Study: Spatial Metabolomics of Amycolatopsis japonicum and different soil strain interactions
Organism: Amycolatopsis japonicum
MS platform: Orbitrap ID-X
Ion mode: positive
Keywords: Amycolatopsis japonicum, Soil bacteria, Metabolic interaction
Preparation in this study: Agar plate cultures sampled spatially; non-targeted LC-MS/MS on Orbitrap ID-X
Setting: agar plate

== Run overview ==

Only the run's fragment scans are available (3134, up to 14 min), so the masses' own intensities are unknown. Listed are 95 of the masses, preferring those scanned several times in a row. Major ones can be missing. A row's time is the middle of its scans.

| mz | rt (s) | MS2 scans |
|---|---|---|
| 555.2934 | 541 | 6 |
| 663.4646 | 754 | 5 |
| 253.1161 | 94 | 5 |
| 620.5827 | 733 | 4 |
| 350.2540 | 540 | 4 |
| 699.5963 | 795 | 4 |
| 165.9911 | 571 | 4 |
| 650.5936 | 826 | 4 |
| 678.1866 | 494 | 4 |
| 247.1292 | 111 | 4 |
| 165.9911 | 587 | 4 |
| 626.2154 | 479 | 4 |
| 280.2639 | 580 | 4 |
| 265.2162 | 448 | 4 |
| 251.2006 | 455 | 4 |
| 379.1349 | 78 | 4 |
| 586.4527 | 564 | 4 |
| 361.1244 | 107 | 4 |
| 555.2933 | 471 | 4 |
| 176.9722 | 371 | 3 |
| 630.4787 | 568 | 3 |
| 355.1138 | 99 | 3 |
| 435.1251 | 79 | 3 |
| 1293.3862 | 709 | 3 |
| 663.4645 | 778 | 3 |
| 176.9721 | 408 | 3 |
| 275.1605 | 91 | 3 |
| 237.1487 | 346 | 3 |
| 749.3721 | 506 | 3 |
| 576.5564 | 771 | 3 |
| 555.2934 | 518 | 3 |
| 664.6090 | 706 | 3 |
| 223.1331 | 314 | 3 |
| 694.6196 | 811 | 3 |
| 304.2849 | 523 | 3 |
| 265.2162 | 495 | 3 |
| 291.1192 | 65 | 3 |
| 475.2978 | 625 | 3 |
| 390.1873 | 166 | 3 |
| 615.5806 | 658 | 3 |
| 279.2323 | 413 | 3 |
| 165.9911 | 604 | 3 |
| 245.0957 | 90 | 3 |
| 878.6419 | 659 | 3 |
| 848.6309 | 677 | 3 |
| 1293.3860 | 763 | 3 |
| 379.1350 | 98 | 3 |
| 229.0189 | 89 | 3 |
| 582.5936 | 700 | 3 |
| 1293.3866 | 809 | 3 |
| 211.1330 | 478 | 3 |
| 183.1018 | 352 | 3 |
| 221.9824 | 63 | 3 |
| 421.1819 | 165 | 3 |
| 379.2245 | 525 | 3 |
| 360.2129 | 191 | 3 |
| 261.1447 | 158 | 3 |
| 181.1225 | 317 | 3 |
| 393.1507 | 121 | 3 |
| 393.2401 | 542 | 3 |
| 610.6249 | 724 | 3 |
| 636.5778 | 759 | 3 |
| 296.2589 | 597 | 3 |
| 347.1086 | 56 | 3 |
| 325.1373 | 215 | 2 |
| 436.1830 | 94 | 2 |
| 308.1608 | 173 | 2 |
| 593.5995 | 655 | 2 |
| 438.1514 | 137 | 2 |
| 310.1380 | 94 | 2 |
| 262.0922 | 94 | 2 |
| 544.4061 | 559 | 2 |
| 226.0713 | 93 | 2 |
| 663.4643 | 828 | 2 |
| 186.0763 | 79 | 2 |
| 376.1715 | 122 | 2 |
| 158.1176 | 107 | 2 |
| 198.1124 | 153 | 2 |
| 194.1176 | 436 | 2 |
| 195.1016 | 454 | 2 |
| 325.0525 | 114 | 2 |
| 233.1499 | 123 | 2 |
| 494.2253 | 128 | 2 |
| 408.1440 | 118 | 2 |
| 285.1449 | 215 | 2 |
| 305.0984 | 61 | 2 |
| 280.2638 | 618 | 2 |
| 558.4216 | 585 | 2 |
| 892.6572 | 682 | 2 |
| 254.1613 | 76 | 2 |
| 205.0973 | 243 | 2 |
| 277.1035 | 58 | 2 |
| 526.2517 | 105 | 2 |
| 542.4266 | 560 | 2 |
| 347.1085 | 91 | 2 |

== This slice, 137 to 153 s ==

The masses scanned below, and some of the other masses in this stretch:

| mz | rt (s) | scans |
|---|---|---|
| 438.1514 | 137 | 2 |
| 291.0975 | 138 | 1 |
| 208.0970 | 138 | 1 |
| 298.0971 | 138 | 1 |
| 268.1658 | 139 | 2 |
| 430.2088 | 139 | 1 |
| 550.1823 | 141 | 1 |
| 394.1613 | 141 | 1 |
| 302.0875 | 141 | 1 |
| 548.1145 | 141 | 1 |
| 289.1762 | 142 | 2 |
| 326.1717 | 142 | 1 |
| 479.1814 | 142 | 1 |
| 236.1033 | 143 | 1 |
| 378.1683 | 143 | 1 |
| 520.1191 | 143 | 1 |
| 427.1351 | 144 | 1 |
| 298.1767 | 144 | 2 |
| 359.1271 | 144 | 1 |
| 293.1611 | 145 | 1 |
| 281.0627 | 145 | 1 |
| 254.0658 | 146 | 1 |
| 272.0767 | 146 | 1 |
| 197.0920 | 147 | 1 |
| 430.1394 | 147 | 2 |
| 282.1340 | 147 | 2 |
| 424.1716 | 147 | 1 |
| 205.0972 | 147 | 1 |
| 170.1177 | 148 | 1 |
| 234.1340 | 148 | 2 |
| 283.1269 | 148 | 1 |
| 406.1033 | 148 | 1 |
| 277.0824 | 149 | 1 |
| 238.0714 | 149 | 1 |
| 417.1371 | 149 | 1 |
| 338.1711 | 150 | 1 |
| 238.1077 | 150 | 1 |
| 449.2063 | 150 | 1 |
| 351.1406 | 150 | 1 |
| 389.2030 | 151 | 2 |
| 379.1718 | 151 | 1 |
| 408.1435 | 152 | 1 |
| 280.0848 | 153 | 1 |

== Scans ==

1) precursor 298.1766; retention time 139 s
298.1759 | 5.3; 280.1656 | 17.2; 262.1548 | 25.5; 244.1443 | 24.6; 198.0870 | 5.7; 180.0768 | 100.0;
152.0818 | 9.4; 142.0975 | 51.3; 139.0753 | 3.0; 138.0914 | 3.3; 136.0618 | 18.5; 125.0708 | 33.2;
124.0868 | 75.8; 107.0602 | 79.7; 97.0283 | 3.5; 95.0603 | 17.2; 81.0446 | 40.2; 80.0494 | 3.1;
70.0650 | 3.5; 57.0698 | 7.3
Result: Ion formula probably C14H24N3O4+. Possibly formed in the source. (p = 0.82).
Peaks: m/z 298.1759 C14H24N3O4+ (precursor); m/z 280.1656 C14H22N3O3+ (loss of H2O); m/z 262.1548 C14H20N3O2+ (loss of 2 H2O); m/z 244.1443 C14H18N3O+ (loss of 3 H2O); m/z 198.0870 C8H12N3O3+; m/z 180.0768 C8H10N3O2+; m/z 152.0818 C7H10N3O+; m/z 142.0975 C6H12N3O+; m/z 125.0708 C6H9N2O+; m/z 124.0868 C6H10N3+; m/z 107.0602 C6H7N2+; m/z 95.0603 C5H7N2+; m/z 81.0446 C4H5N2+; m/z 57.0698 C4H9+

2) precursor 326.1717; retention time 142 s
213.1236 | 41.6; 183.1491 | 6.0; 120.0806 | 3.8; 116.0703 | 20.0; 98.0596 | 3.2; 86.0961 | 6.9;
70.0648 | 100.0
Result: Likely formula C15H23N3O5 ([M+H]+, ion C15H24N3O5+). (p = 0.94).
Peaks: m/z 213.1236 C10H17N2O3+; m/z 183.1491 C10H19N2O+; m/z 116.0703 C5H10NO2+; m/z 86.0961 C5H12N+; m/z 70.0648 C4H8N+

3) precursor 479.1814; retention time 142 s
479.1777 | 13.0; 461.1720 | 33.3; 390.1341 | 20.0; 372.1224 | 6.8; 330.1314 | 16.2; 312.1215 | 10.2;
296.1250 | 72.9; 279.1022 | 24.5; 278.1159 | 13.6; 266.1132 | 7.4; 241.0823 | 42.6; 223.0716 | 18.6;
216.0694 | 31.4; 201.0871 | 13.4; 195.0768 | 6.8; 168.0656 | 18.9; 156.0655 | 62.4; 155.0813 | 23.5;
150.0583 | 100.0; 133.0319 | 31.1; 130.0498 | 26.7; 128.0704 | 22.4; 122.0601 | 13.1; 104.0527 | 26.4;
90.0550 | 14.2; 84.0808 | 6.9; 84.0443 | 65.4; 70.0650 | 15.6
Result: Likely formula C18H30N4O9S ([M+H]+, ion C18H31N4O9S+). (p = 0.99). Likely class: Carboxylic acids and derivatives.
Peaks: m/z 479.1777 C18H31N4O9S+ (precursor); m/z 372.1224 C15H22N3O6S+; m/z 278.1159 C10H20N3O4S+; m/z 266.1132 C12H16N3O4+; m/z 241.0823 C10H13N2O5+; m/z 223.0716 C10H11N2O4+; m/z 216.0694 C9H14NO3S+; m/z 201.0871 C8H13N2O4+; m/z 195.0768 C9H11N2O3+; m/z 168.0656 C8H10NO3+; m/z 156.0655 C7H10NO3+; m/z 155.0813 C7H11N2O2+; m/z 150.0583 C5H12NO2S+; m/z 133.0319 C5H9O2S+; m/z 130.0498 C5H8NO3+; m/z 128.0704 C6H10NO2+; m/z 122.0601 C7H8NO+; m/z 104.0527 C4H10NS+; m/z 90.0550 C3H8NO2+; m/z 84.0808 C5H10N+; m/z 84.0443 C4H6NO+; m/z 70.0650 C4H8N+
Ranked candidates for C18H30N4O9S [M+H]+: CSCCC(NC(=O)CCC(NC(=O)C(N)CCC(=O)NC(C)C(=O)O)C(=O)O)C(=O)O (in silico) 0.08; CSCCC(NC(=O)CCC(N)C(=O)NC(CCC(=O)NC(C)C(=O)O)C(=O)O)C(=O)O (in silico) 0.05; not listed 0.87

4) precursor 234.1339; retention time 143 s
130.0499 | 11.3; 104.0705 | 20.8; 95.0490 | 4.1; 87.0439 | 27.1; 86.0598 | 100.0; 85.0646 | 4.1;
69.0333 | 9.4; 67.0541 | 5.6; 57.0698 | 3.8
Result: Level 2: Hopantenic acid | C10H19NO5 | [M+H]+ | CC(C)(CO)C(O)C(=O)NCCCC(=O)O Regioisomers cannot be ruled out by MS2.
Peaks: m/z 130.0499 C5H8NO3+ (*C(=O)NCCCC(=O)O); m/z 104.0705 C4H10NO2+ (*NCCCC(=O)O); m/z 95.0490 C6H7O+; m/z 87.0439 C4H7O2+ (*CCCC(=O)O); m/z 86.0598 C4H8NO+; m/z 85.0646 C5H9O+; m/z 69.0333 C4H5O+; m/z 67.0541 C5H7+; m/z 57.0698 C4H9+

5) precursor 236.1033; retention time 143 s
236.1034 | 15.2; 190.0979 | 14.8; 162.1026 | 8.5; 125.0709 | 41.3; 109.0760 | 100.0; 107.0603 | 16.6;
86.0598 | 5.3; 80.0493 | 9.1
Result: Likely formula C11H13N3O3 ([M+H]+, ion C11H14N3O3+). (p = 0.76).
Peaks: m/z 236.1034 C11H14N3O3+ (precursor); m/z 190.0979 C10H12N3O+ (loss of CH2O2); m/z 162.1026 C9H12N3+ (loss of C2H2O3); m/z 125.0709 C6H9N2O+; m/z 109.0760 C6H9N2+; m/z 107.0603 C6H7N2+; m/z 86.0598 C4H8NO+; m/z 80.0493 C5H6N+
Ranked candidates for C11H13N3O3 [M+H]+: Cc1cnc(CN2C(=O)CCC2C(=O)O)cn1 (in silico) 0.14; Cc1nccnc1CN1C(=O)CCC1C(=O)O (in silico) 0.03; not listed 0.83

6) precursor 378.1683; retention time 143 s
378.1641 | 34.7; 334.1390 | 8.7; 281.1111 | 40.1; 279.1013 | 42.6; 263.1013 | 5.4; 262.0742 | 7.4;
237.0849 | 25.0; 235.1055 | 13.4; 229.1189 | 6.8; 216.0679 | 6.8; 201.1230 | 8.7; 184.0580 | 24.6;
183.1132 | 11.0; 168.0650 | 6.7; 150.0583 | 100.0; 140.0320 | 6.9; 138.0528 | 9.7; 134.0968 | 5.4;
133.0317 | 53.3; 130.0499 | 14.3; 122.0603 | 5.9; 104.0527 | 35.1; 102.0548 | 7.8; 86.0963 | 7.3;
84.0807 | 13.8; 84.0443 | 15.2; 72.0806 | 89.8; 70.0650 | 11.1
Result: Likely formula C15H27N3O6S ([M+H]+, ion C15H28N3O6S+). (p = 0.92).
Peaks: m/z 279.1013 C10H19N2O5S+ (loss of C5H9NO); m/z 262.0742 C10H16NO5S+; m/z 229.1189 C10H17N2O4+; m/z 216.0679 C9H14NO3S+; m/z 201.1230 C9H17N2O3+; m/z 183.1132 C9H15N2O2+; m/z 168.0650 C8H10NO3+; m/z 150.0583 C5H12NO2S+; m/z 134.0968 C9H12N+; m/z 133.0317 C5H9O2S+; m/z 130.0499 C5H8NO3+; m/z 122.0603 C7H8NO+; m/z 104.0527 C4H10NS+; m/z 102.0548 C4H8NO2+; m/z 86.0963 C5H12N+; m/z 84.0807 C5H10N+; m/z 84.0443 C4H6NO+; m/z 72.0806 C4H10N+; m/z 70.0650 C4H8N+
Ranked candidates for C15H27N3O6S [M+H]+: CSCCC(NC(=O)CCC(NC(=O)C(N)C(C)C)C(=O)O)C(=O)O (in silico) 0.22; not listed 0.78

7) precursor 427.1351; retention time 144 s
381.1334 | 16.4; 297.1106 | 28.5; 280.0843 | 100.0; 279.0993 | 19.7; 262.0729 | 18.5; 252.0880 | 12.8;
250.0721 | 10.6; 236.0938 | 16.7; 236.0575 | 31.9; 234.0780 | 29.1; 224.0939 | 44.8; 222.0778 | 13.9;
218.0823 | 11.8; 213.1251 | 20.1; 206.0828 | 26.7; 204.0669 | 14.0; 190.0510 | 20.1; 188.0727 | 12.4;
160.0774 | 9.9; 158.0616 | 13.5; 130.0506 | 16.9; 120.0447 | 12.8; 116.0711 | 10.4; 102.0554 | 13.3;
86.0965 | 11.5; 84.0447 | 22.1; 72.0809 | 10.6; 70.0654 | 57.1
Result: Likely formula C18H22N2O10 ([M+H]+, ion C18H23N2O10+). (p = 0.88). Likely class: Carboxylic acids and derivatives.
Peaks: m/z 280.0843 C16H12N2O3+•; m/z 262.0729 C16H10N2O2+•; m/z 236.0938 C15H12N2O+•; m/z 234.0780 C15H10N2O+•; m/z 224.0939 C14H12N2O+•; m/z 222.0778 C14H10N2O+•; m/z 206.0828 C14H10N2+•; m/z 130.0506 C5H8NO3+; m/z 120.0447 C7H6NO+; m/z 116.0711 C5H10NO2+; m/z 102.0554 C4H8NO2+; m/z 86.0965 C5H12N+; m/z 84.0447 C4H6NO+; m/z 72.0809 C4H10N+; m/z 70.0654 C4H8N+

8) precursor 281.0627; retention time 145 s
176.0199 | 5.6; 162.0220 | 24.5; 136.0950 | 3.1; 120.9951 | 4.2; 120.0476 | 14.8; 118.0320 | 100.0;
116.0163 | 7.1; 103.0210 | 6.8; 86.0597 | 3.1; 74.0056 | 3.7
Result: Likely formula C9H16N2O4S2 ([M+H]+, ion C9H17N2O4S2+). (p = 1.00). Likely class: Carboxylic acids and derivatives.
Peaks: m/z 176.0199 C6H10NOS2+; m/z 162.0220 C5H8NO3S+; m/z 120.9951 C3H5O3S+; m/z 120.0476 C4H10NOS+; m/z 118.0320 C4H8NOS+; m/z 116.0163 C4H6NOS+; m/z 103.0210 C4H7OS+
Ranked candidates for C9H16N2O4S2 [M+H]+: 2-acetamido-3-(2-acetamidoethyldisulfanyl)propanoic acid, CC(=O)NCCSSCC(NC(C)=O)C(=O)O (in silico) 0.15; not listed 0.85

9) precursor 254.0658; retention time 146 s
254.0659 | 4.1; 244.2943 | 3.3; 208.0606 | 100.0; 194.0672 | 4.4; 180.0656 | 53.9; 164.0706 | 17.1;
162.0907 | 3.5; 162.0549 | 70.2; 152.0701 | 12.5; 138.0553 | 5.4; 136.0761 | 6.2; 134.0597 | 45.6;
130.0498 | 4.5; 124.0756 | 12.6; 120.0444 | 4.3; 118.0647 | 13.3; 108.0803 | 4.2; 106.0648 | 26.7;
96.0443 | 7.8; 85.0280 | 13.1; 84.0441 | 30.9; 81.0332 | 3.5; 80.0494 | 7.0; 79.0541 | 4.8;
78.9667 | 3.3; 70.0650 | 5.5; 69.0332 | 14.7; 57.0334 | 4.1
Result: Composition C11H12NO6+; not identified further. (p = 1.00).
Peaks: m/z 254.0659 C11H12NO6+ (precursor); m/z 208.0606 C10H10NO4+ (loss of CH2O2); m/z 180.0656 C9H10NO3+ (loss of C2H2O3); m/z 164.0706 C9H10NO2+ (loss of C2H2O4); m/z 162.0549 C9H8NO2+ (loss of C2H4O4); m/z 152.0701 C8H10NO2+; m/z 138.0553 C7H8NO2+; m/z 136.0761 C8H10NO+; m/z 134.0597 C8H8NO+; m/z 130.0498 C5H8NO3+; m/z 124.0756 C7H10NO+; m/z 120.0444 C7H6NO+; m/z 118.0647 C8H8N+; m/z 108.0803 C7H10N+; m/z 106.0648 C7H8N+; m/z 96.0443 C5H6NO+; m/z 85.0280 C4H5O2+; m/z 84.0441 C4H6NO+; m/z 80.0494 C5H6N+; m/z 79.0541 C6H7+; m/z 70.0650 C4H8N+; m/z 69.0332 C4H5O+; m/z 57.0334 C3H5O+

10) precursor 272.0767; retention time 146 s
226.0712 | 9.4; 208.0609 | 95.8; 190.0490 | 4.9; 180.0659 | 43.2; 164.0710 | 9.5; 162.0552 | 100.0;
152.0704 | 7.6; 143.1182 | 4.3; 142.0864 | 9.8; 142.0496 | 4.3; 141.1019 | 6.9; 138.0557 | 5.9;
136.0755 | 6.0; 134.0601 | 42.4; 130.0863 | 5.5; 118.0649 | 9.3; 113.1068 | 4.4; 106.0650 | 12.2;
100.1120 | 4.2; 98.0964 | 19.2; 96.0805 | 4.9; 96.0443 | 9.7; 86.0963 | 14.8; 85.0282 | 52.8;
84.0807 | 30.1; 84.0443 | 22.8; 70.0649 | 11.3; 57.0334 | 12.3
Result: Likely formula C11H13NO7 ([M+H]+, ion C11H14NO7+). (p = 0.84). Likely class: Carboxylic acids and derivatives.
Peaks: m/z 226.0712 C10H12NO5+ (loss of CH2O2); m/z 208.0609 C10H10NO4+ (loss of CH2O2 + H2O); m/z 190.0490 C10H8NO3+; m/z 180.0659 C9H10NO3+ (loss of C2H4O4); m/z 164.0710 C9H10NO2+; m/z 162.0552 C9H8NO2+; m/z 152.0704 C8H10NO2+; m/z 142.0864 C7H12NO2+; m/z 142.0496 C6H8NO3+; m/z 138.0557 C7H8NO2+; m/z 136.0755 C8H10NO+; m/z 134.0601 C8H8NO+; m/z 118.0649 C8H8N+; m/z 106.0650 C7H8N+; m/z 96.0805 C6H10N+; m/z 96.0443 C5H6NO+; m/z 85.0282 C4H5O2+; m/z 84.0807 C5H10N+; m/z 84.0443 C4H6NO+; m/z 70.0649 C4H8N+; m/z 57.0334 C3H5O+

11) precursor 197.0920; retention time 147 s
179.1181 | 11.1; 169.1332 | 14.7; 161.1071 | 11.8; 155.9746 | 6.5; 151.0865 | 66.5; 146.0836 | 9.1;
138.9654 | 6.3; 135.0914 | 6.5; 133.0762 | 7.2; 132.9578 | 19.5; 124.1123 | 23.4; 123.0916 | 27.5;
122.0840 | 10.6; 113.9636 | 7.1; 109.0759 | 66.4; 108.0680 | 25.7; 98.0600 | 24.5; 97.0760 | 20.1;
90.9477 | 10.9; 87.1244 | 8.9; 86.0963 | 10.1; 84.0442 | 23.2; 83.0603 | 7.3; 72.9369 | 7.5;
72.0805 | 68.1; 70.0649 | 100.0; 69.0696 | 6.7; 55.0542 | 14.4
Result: Likely formula C9H12N2O3 ([M+H]+, ion C9H13N2O3+). (p = 0.95).
Peaks: m/z 151.0865 C8H11N2O+ (loss of CH2O2); m/z 135.0914 C8H11N2+ (loss of CH2O3); m/z 133.0762 C8H9N2+ (loss of CH2O2 + H2O); m/z 123.0916 C7H11N2+ (loss of C2H2O3); m/z 122.0840 C7H10N2+•; m/z 109.0759 C6H9N2+ (loss of C3H4O3); m/z 108.0680 C6H8N2+•; m/z 98.0600 C5H8NO+ (loss of C4H5NO2); m/z 97.0760 C5H9N2+; m/z 84.0442 C4H6NO+; m/z 83.0603 C4H7N2+; m/z 72.0805 C4H10N+; m/z 70.0649 C4H8N+; m/z 69.0696 C5H9+; m/z 55.0542 C4H7+
Ranked candidates for C9H12N2O3 [M+H]+: 2-hydroxy-2-methyl-3-(5-methylpyrazin-2-yl)propanoic acid, Cc1cnc(CC(C)(O)C(=O)O)cn1 0.11; not listed 0.89

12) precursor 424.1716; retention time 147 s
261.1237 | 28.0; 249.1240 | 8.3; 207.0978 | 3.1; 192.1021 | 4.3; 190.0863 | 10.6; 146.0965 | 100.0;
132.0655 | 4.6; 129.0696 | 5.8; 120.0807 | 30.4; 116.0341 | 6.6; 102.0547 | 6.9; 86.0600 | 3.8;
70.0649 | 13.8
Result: Ion formula probably C19H26N3O8+. A better scan would help confirm this. (p = 0.67).
Peaks: m/z 261.1237 C14H17N2O3+; m/z 249.1240 C13H17N2O3+; m/z 192.1021 C11H14NO2+; m/z 190.0863 C11H12NO2+; m/z 146.0965 C10H12N+; m/z 132.0655 C5H10NO3+; m/z 129.0696 C10H9+; m/z 120.0807 C8H10N+; m/z 116.0341 C4H6NO3+; m/z 102.0547 C4H8NO2+; m/z 70.0649 C4H8N+
Ranked candidates for C19H25N3O8 [M+H]+: Glu-Phe-Glu, NC(CCC(=O)O)C(=O)NC(Cc1ccccc1)C(=O)NC(CCC(=O)O)C(=O)O 0.41; not listed 0.59

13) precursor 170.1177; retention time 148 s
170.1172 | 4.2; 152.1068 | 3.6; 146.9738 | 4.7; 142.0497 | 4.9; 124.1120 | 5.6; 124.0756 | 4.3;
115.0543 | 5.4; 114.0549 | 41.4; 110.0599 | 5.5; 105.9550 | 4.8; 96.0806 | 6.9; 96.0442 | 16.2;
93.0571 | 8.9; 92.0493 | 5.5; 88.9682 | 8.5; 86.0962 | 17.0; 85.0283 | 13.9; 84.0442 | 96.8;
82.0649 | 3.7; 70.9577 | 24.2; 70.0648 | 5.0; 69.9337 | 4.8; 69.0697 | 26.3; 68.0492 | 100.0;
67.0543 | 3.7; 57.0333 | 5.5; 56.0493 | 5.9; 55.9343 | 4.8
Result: Composition C9H16NO2+; not identified further. (p = 0.96).
Peaks: m/z 170.1172 C9H16NO2+ (precursor); m/z 124.1120 C8H14N+ (loss of CH2O2); m/z 124.0756 C7H10NO+ (loss of C2H6O); m/z 114.0549 C5H8NO2+ (loss of C4H8); m/z 110.0599 C6H8NO+ (loss of C3H8O); m/z 96.0806 C6H10N+ (loss of C3H6O2); m/z 96.0442 C5H6NO+ (loss of C4H10O); m/z 92.0493 C6H6N+; m/z 86.0962 C5H12N+ (loss of C4H4O2); m/z 85.0283 C4H5O2+ (loss of C5H11N); m/z 84.0442 C4H6NO+ (loss of C5H10O); m/z 70.0648 C4H8N+; m/z 69.0697 C5H9+; m/z 68.0492 C4H6N+; m/z 57.0333 C3H5O+; m/z 56.0493 C3H6N+

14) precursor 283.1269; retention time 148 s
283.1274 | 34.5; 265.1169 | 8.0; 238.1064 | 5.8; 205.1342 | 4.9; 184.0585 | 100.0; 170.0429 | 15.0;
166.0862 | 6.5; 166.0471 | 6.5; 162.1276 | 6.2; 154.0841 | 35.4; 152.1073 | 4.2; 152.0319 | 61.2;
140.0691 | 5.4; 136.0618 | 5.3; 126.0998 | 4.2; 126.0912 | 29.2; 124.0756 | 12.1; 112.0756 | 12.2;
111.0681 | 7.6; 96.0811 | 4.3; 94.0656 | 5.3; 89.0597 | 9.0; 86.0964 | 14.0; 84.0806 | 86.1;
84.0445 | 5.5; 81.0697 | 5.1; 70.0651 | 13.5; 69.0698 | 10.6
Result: Tentatively gamma-Glutamylleucine, CC(C)CC(NC(=O)CCC(N)C(=O)O)C(=O)O or a related isomer (C11H20N2O5, [M+Na]+). (p = 0.58).
Peaks: m/z 283.1274 C11H20N2NaO5+ (precursor); m/z 184.0585 C6H11NNaO4+ (loss of C5H9NO); m/z 170.0429 C5H9NNaO4+; m/z 166.0862 C9H12NO2+; m/z 166.0471 C6H9NNaO3+; m/z 154.0841 C6H13NNaO2+; m/z 152.1073 C9H14NO+; m/z 152.0319 C5H7NNaO3+; m/z 140.0691 C5H11NNaO2+; m/z 126.0912 C7H12NO+; m/z 124.0756 C7H10NO+; m/z 112.0756 C6H10NO+; m/z 96.0811 C6H10N+; m/z 94.0656 C6H8N+; m/z 89.0597 C4H9O2+; m/z 86.0964 C5H12N+; m/z 84.0806 C5H10N+; m/z 84.0445 C4H6NO+; m/z 81.0697 C6H9+; m/z 70.0651 C4H8N+; m/z 69.0698 C5H9+

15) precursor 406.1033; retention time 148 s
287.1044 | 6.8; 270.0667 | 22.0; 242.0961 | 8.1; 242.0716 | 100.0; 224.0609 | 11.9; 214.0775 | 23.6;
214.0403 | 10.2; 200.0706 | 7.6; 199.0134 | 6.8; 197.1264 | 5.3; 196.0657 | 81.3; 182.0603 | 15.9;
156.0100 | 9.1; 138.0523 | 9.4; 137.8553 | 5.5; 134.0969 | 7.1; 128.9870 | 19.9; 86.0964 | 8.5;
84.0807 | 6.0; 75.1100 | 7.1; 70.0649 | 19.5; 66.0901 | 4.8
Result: C16H19F3N3O4S+ fits the precursor's mass; [M+H]+ of C16H18F3N3O4S. Structure not assigned.
Peaks: m/z 270.0667 C14H9FN3O2+; m/z 242.0716 C13H9FN3O+; m/z 224.0609 C13H7FN3+; m/z 214.0775 C12H9FN3+; m/z 138.0523 C5H7F3N+; m/z 86.0964 C5H12N+; m/z 84.0807 C5H10N+; m/z 70.0649 C4H8N+

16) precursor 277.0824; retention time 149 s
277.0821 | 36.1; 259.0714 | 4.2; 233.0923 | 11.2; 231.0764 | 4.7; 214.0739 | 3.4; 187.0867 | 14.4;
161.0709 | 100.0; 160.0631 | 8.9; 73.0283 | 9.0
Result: Likely formula C13H12N2O5 ([M+H]+, ion C13H13N2O5+). (p = 0.76).
Peaks: m/z 277.0821 C13H13N2O5+ (precursor); m/z 259.0714 C13H11N2O4+ (loss of H2O); m/z 233.0923 C12H13N2O3+ (loss of CO2); m/z 231.0764 C12H11N2O3+ (loss of CH2O2); m/z 187.0867 C11H11N2O+ (loss of C2H2O4); m/z 161.0709 C9H9N2O+; m/z 73.0283 C3H5O2+
Ranked candidates for C13H12N2O5 [M+H]+: Cc1nc2ccccc2c(=O)n1C(CC(=O)O)C(=O)O (in silico) 0.11; not listed 0.89

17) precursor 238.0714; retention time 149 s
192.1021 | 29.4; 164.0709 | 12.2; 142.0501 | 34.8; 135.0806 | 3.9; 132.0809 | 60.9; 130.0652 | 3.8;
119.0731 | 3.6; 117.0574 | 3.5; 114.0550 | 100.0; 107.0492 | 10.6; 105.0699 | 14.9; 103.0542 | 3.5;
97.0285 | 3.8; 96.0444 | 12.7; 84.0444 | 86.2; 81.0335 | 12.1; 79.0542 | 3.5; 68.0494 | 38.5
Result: Tentatively O=C(CN1C(=O)CCC1C(=O)O)c1ccco1 (C11H11NO5, [M+H]+). (p = 0.52).
Peaks: m/z 164.0709 C9H10NO2+ (loss of C2H2O3); m/z 142.0501 C6H8NO3+ (loss of C5H4O2); m/z 132.0809 C9H10N+; m/z 114.0550 C5H8NO2+; m/z 107.0492 C7H7O+; m/z 105.0699 C8H9+; m/z 96.0444 C5H6NO+; m/z 84.0444 C4H6NO+; m/z 81.0335 C5H5O+; m/z 68.0494 C4H6N+
Ranked candidates for C11H11NO5 [M+H]+: O=C(CN1C(=O)CCC1C(=O)O)c1ccco1 0.52; not listed 0.48

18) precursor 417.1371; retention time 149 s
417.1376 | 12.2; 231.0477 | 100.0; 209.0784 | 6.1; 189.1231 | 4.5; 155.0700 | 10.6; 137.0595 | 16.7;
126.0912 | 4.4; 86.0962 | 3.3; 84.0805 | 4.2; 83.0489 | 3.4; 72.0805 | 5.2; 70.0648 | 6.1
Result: Low-mass fragments fit 155.0700 C8H11O3+, 72.0805 C4H10N+, 70.0648 C4H8N+.

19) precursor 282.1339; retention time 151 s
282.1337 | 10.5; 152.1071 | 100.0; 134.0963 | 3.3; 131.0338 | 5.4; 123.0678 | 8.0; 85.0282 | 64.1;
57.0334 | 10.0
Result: Ion formula probably C14H20NO5+. (p = 0.57).
Peaks: m/z 282.1337 C14H20NO5+ (precursor); m/z 152.1071 C9H14NO+; m/z 131.0338 C5H7O4+; m/z 85.0282 C4H5O2+; m/z 57.0334 C3H5O+

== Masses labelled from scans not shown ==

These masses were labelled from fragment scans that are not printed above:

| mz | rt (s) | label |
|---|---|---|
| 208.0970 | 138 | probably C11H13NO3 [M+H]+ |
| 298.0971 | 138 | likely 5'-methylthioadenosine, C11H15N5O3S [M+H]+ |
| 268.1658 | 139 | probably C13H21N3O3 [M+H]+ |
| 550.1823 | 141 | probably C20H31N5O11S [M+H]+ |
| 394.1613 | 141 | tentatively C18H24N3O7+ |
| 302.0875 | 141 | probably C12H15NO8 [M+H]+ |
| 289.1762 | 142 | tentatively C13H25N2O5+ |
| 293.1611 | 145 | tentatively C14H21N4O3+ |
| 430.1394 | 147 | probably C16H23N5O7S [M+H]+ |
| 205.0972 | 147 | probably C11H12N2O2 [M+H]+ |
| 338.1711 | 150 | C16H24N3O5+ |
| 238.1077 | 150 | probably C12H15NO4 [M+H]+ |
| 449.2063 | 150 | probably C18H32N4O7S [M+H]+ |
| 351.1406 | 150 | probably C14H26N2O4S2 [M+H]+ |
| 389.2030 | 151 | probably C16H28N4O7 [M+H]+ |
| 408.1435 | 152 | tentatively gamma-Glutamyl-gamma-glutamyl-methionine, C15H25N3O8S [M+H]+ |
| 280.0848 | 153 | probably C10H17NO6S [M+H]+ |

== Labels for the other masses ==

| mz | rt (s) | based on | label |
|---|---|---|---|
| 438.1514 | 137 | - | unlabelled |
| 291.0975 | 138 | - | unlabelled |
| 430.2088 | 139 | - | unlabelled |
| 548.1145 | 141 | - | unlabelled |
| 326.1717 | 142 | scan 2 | probably C15H23N3O5 [M+H]+ |
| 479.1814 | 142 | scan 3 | probably C18H30N4O9S [M+H]+ |
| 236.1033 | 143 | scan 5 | probably C11H13N3O3 [M+H]+ |
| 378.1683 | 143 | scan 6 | probably C15H27N3O6S [M+H]+ |
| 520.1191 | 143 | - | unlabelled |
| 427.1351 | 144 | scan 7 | probably C18H22N2O10 [M+H]+ |
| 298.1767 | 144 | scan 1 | tentatively C14H24N3O4+ |
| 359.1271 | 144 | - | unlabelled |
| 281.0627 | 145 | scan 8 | probably C9H16N2O4S2 [M+H]+ |
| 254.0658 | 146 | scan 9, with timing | probably [M+H-H2O]+ of the molecule that gives 272.0767 (C11H13NO7) |
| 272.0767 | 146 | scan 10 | probably C11H13NO7 [M+H]+ |
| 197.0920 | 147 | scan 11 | probably C9H12N2O3 [M+H]+ |
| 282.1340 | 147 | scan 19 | tentatively C14H20NO5+ |
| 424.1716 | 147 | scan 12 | tentatively C19H26N3O8+ |
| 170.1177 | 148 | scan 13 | C9H16NO2+ |
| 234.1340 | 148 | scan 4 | putatively Hopantenic acid, C10H19NO5 [M+H]+ |
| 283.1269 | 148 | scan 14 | tentatively gamma-Glutamylleucine or an isomer, C11H20N2O5 [M+Na]+ |
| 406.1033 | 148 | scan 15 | probably C16H18F3N3O4S [M+H]+ |
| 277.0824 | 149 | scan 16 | probably C13H12N2O5 [M+H]+ |
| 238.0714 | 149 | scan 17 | tentatively O=C(CN1C(=O)CCC1C(=O)O)c1ccco1, C11H11NO5 [M+H]+ |
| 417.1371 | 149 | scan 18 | unlabelled |
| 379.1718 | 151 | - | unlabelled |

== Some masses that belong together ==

- At 146 s, 2 masses probably come from one molecule, C11H13NO7: 272.0767 [M+H]+ and 254.0658 [M+H-H2O]+.